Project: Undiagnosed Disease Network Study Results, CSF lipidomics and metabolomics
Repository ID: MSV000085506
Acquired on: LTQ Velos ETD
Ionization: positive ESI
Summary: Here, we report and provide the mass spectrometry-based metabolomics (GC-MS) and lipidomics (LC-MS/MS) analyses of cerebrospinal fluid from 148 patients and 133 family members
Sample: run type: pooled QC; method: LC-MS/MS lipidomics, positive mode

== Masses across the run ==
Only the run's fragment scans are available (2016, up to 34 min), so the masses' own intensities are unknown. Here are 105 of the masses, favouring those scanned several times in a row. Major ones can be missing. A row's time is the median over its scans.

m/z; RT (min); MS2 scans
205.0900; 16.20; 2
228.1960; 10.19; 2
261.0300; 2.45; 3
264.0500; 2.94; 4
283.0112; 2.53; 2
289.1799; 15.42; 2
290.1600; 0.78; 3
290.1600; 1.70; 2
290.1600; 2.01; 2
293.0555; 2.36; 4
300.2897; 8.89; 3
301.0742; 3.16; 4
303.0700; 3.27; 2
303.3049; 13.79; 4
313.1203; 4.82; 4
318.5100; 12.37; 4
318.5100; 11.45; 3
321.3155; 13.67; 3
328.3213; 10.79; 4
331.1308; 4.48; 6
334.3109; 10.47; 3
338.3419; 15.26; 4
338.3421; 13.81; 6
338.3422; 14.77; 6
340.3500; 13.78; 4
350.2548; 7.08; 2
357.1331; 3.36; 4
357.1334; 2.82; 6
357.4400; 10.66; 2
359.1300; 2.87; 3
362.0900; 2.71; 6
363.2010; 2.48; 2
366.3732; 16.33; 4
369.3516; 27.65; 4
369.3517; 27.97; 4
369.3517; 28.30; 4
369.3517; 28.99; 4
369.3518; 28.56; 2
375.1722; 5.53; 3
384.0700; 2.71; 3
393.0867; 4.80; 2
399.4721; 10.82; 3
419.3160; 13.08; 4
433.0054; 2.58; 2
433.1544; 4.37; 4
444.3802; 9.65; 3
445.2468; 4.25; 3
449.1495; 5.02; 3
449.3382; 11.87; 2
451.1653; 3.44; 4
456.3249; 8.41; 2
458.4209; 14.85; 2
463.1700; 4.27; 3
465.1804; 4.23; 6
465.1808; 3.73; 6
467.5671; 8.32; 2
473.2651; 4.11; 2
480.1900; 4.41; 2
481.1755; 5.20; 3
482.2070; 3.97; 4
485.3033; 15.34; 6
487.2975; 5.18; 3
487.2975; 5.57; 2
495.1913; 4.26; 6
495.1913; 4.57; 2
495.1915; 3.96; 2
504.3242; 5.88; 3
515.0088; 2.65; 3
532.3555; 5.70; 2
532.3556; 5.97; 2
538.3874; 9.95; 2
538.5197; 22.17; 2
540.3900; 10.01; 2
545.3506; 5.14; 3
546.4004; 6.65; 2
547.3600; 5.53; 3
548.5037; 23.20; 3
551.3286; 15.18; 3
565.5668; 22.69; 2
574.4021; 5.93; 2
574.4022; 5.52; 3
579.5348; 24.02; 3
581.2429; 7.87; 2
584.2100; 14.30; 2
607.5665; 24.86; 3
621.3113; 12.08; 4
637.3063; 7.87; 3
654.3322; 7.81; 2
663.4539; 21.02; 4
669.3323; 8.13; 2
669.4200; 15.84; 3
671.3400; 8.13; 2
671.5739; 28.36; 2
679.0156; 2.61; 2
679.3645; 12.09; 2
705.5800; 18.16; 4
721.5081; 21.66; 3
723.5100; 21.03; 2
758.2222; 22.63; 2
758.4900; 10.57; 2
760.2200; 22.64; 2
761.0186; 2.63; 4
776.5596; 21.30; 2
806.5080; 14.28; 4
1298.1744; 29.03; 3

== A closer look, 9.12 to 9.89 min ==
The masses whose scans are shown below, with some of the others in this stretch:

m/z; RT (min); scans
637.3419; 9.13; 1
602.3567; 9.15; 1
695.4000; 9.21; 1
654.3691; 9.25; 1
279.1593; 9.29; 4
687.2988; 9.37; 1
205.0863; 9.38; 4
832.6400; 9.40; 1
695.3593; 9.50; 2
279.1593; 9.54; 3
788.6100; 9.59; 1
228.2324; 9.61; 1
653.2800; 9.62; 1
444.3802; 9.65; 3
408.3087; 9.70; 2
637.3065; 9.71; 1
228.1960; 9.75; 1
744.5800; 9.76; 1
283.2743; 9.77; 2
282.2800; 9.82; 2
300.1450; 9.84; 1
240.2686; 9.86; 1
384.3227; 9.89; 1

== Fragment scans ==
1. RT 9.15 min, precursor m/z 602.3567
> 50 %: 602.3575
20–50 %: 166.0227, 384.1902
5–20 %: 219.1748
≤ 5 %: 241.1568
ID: [M+Na]+ of C34H49N3O5, probably Cn1c(=O)n(Cc2cc(C(C)(C)C)c(O)c(C(C)(C)C)c2)c(=O)n(Cc2cc(C(C)(C)C)c(O)c(C(C)(C)C)c2)c1=O. Estimated probability 0.77.
Chance of each structure for C34H49N3O5 [M+Na]+: 0.77 Cn1c(=O)n(Cc2cc(C(C)(C)C)c(O)c(C(C)(C)C)c2)c(=O)n(Cc2cc(C(C)(C)C)c(O)c(C(C)(C)C)c2)c1=O; 0.23 other
Peaks: 166.0227 C4H5N3NaO3+; 219.1748 C15H23O+ (piece *Cc1cc(C(C)(C)C)c(O)c(C(C)(C)C)c1); 241.1568 C15H22NaO+; 384.1902 C19H27N3NaO4+; 602.3575 C34H49N3NaO5+ precursor

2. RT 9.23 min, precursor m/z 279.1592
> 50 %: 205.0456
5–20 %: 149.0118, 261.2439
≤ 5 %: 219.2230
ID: Composition C16H23O4+; not identified further. A better scan would help confirm this. Much of the strong signal is not assigned to this ion.

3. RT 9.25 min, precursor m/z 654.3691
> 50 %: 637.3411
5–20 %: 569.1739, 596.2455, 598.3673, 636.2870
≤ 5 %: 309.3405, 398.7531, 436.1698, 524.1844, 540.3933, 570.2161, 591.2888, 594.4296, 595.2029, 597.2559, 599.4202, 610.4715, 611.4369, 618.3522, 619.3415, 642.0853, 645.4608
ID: Losses from the precursor: NH3 to 637.3411.

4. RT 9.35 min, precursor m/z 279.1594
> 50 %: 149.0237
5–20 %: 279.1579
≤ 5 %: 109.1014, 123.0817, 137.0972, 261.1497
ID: [M+H]+ of C16H22O4; a weak lead is Dibutyl phthalate, CCCCOC(=O)c1ccccc1C(=O)OCCCC or something close to it. Estimated probability 0.52.
Peaks: 149.0237 C8H5O3+; 279.1579 C16H23O4+ precursor

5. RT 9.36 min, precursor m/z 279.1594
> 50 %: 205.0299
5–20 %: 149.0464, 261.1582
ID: Composition C16H23O4+; not identified further. A better scan would help confirm this. Much of the strong signal is not assigned to this ion.

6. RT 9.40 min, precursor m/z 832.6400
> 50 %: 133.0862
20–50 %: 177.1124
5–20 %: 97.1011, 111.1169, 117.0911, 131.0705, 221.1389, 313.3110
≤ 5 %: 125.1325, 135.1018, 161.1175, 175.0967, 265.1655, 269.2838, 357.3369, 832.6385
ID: [M+NH4]+ of C42H86O14; a weak lead is CCCCCCCCCCCCCCCCOCCOCCOCCOCCOCCOCCOCCOCCOCCOCCOCCOCCOCCO or something close to it. Estimated probability 0.56.
Peaks: 97.1011 C7H13+; 111.1169 C8H15+; 117.0911 C6H13O2+; 131.0705 C6H11O3+; 133.0862 C6H13O3+; 175.0967 C8H15O4+; 177.1124 C8H17O4+; 221.1389 C10H21O5+; 313.3110 C20H41O2+; 832.6385 C42H90NO14+ precursor

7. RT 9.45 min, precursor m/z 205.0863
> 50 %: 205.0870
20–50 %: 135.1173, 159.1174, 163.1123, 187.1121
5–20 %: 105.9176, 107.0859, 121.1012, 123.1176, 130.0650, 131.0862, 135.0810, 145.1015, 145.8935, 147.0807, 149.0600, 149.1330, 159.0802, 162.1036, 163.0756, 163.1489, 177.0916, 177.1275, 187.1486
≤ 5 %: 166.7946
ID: Composition C12H13O3+; not identified further. A better scan would help confirm this.

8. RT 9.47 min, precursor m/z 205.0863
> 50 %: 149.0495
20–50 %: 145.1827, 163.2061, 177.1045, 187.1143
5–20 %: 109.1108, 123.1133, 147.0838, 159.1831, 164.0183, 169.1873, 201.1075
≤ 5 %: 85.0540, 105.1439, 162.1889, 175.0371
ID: Ion formula probably C12H13O3+. A better scan would help confirm this. Much of the strong signal is not assigned to this ion.

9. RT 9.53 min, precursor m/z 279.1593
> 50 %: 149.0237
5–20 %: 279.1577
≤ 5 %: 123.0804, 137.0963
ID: C16H23O4+; most likely C16H22O4 as [M+H]+. No structure assigned. Estimated probability 0.95.
Peaks: 149.0237 C8H5O3+; 279.1577 C16H23O4+ precursor

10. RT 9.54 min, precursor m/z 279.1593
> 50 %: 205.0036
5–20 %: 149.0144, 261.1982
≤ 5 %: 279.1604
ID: Composition C16H23O4+; not identified further. A better scan would help confirm this. Much of the strong signal is not assigned to this ion.

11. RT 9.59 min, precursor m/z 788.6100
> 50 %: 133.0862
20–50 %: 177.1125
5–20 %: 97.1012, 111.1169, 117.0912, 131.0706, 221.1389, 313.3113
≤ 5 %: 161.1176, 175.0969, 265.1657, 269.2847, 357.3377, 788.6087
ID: [M+NH4]+ of C40H82O13; a weak lead is CCCCCCCCCCCCCCCCOCCOCCOCCOCCOCCOCCOCCOCCOCCOCCOCCOCCO or something close to it. Estimated probability 0.58.
Peaks: 97.1012 C7H13+; 111.1169 C8H15+; 117.0912 C6H13O2+; 131.0706 C6H11O3+; 133.0862 C6H13O3+; 175.0969 C8H15O4+; 177.1125 C8H17O4+; 221.1389 C10H21O5+; 313.3113 C20H41O2+; 788.6087 C40H86NO13+ precursor

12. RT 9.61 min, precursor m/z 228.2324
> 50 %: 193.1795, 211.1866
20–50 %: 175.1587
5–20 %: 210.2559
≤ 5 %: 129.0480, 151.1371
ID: Composition C14H30NO+; not identified further. A better scan would help confirm this. Much of the strong signal is not assigned to this ion.

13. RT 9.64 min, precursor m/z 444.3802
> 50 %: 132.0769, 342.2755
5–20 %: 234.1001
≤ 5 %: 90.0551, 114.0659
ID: Ion formula probably C24H50N3O4+. A better scan would help confirm this. Estimated probability 0.69.
Peaks: 132.0769 C4H10N3O2+; 342.2755 C18H36N3O3+

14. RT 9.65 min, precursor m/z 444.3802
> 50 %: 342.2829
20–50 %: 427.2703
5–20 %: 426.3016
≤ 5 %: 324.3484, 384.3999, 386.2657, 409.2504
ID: Ion formula probably C24H50N3O4+. A better scan would help confirm this. Much of the strong signal is not assigned to this ion.

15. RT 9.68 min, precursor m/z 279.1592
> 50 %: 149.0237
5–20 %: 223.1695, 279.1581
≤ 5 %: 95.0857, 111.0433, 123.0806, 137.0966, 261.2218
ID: [M+H]+ of C16H22O4; a weak lead is Dibutyl phthalate, CCCCOC(=O)c1ccccc1C(=O)OCCCC or something close to it. Estimated probability 0.51. Class: Benzene and substituted derivatives.
Peaks: 149.0237 C8H5O3+; 223.1695 C14H23O2+ loss of C2O2; 279.1581 C16H23O4+ precursor

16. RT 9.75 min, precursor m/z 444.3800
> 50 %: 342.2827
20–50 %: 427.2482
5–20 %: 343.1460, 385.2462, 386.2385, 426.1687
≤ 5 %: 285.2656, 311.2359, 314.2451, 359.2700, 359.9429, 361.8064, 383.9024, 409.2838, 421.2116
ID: Ion formula probably C24H50N3O4+. A better scan would help confirm this. Much of the strong signal is not assigned to this ion.

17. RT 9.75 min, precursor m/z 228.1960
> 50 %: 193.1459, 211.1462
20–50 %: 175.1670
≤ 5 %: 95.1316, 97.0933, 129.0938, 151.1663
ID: Ion formula probably C13H26NO2+. A better scan would help confirm this. Much of the strong signal is not assigned to this ion.

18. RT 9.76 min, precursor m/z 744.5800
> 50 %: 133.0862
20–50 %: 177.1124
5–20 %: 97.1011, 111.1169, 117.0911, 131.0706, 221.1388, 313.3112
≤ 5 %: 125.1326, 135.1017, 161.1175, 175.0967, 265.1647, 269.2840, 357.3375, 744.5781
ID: [M+NH4]+ of C38H78O12; a weak lead is CCCCCCCCCCCCCCCCOCCOCCOCCOCCOCCOCCOCCOCCOCCOCCOCCO or something close to it. Estimated probability 0.62.
Peaks: 97.1011 C7H13+; 111.1169 C8H15+; 117.0911 C6H13O2+; 131.0706 C6H11O3+; 133.0862 C6H13O3+; 177.1124 C8H17O4+; 221.1388 C10H21O5+; 313.3112 C20H41O2+; 744.5781 C38H82NO12+ precursor

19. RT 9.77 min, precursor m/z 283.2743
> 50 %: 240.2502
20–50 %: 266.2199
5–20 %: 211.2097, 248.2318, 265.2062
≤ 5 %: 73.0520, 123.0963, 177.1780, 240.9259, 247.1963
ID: Ion formula probably C17H35N2O+. A better scan would help confirm this. Much of the strong signal is not assigned to this ion.

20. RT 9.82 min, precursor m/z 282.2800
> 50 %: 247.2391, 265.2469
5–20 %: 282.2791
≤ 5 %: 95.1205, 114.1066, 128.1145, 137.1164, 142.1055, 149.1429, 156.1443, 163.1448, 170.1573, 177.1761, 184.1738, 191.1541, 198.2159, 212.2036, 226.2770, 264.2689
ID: Composition C18H36NO+; not identified further. A better scan would help confirm this. Much of the strong signal is not assigned to this ion.

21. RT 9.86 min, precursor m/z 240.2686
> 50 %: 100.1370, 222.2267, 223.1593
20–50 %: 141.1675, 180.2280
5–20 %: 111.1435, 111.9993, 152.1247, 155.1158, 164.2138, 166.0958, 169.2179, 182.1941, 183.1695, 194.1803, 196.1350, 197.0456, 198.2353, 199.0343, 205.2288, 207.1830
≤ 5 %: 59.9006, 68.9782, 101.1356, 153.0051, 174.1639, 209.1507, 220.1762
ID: Composition C16H34N+; not identified further. A better scan would help confirm this.

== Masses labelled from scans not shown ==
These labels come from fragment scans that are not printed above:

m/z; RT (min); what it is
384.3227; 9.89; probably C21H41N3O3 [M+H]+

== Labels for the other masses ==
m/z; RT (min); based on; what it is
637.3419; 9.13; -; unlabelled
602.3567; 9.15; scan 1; likely Cn1c(=O)n(Cc2cc(C(C)(C)C)c(O)c(C(C)(C)C)c2)c(=O)n(Cc2cc(C(C)(C)C)c(O)c(C(C)(C)C)c2)c1=O, C34H49N3O5 [M+Na]+, usually a lab contaminant
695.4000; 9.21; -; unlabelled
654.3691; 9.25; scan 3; unlabelled
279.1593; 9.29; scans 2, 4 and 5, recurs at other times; tentatively Dibutyl phthalate or an isomer, C16H22O4 [M+H]+, usually a lab contaminant (perhaps background, or a peak's tail)
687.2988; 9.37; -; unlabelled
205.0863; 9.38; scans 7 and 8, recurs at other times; probably C12H13O3+ (perhaps background, or a peak's tail)
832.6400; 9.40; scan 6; tentatively CCCCCCCCCCCCCCCCOCCOCCOCCOCCOCCOCCOCCOCCOCCOCCOCCOCCOCCO or an isomer, C42H86O14 [M+NH4]+, usually a lab contaminant
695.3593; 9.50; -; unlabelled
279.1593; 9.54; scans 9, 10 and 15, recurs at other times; tentatively Dibutyl phthalate or an isomer, C16H22O4 [M+H]+, usually a lab contaminant (perhaps background, or a peak's tail)
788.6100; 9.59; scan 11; tentatively CCCCCCCCCCCCCCCCOCCOCCOCCOCCOCCOCCOCCOCCOCCOCCOCCOCCO or an isomer, C40H82O13 [M+NH4]+, usually a lab contaminant
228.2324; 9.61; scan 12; probably C14H30NO+ (the spectrum may be mixed)
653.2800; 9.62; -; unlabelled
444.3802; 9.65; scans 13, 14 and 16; tentatively C24H50N3O4+
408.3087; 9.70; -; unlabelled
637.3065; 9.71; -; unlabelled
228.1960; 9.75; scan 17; tentatively C13H26NO2+ (the spectrum may be mixed)
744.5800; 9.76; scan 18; tentatively CCCCCCCCCCCCCCCCOCCOCCOCCOCCOCCOCCOCCOCCOCCOCCOCCO or an isomer, C38H78O12 [M+NH4]+, usually a lab contaminant
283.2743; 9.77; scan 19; tentatively C17H35N2O+ (the spectrum may be mixed)
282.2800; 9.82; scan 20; probably C18H36NO+ (the spectrum may be mixed)
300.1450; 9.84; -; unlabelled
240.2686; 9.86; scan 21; probably C16H34N+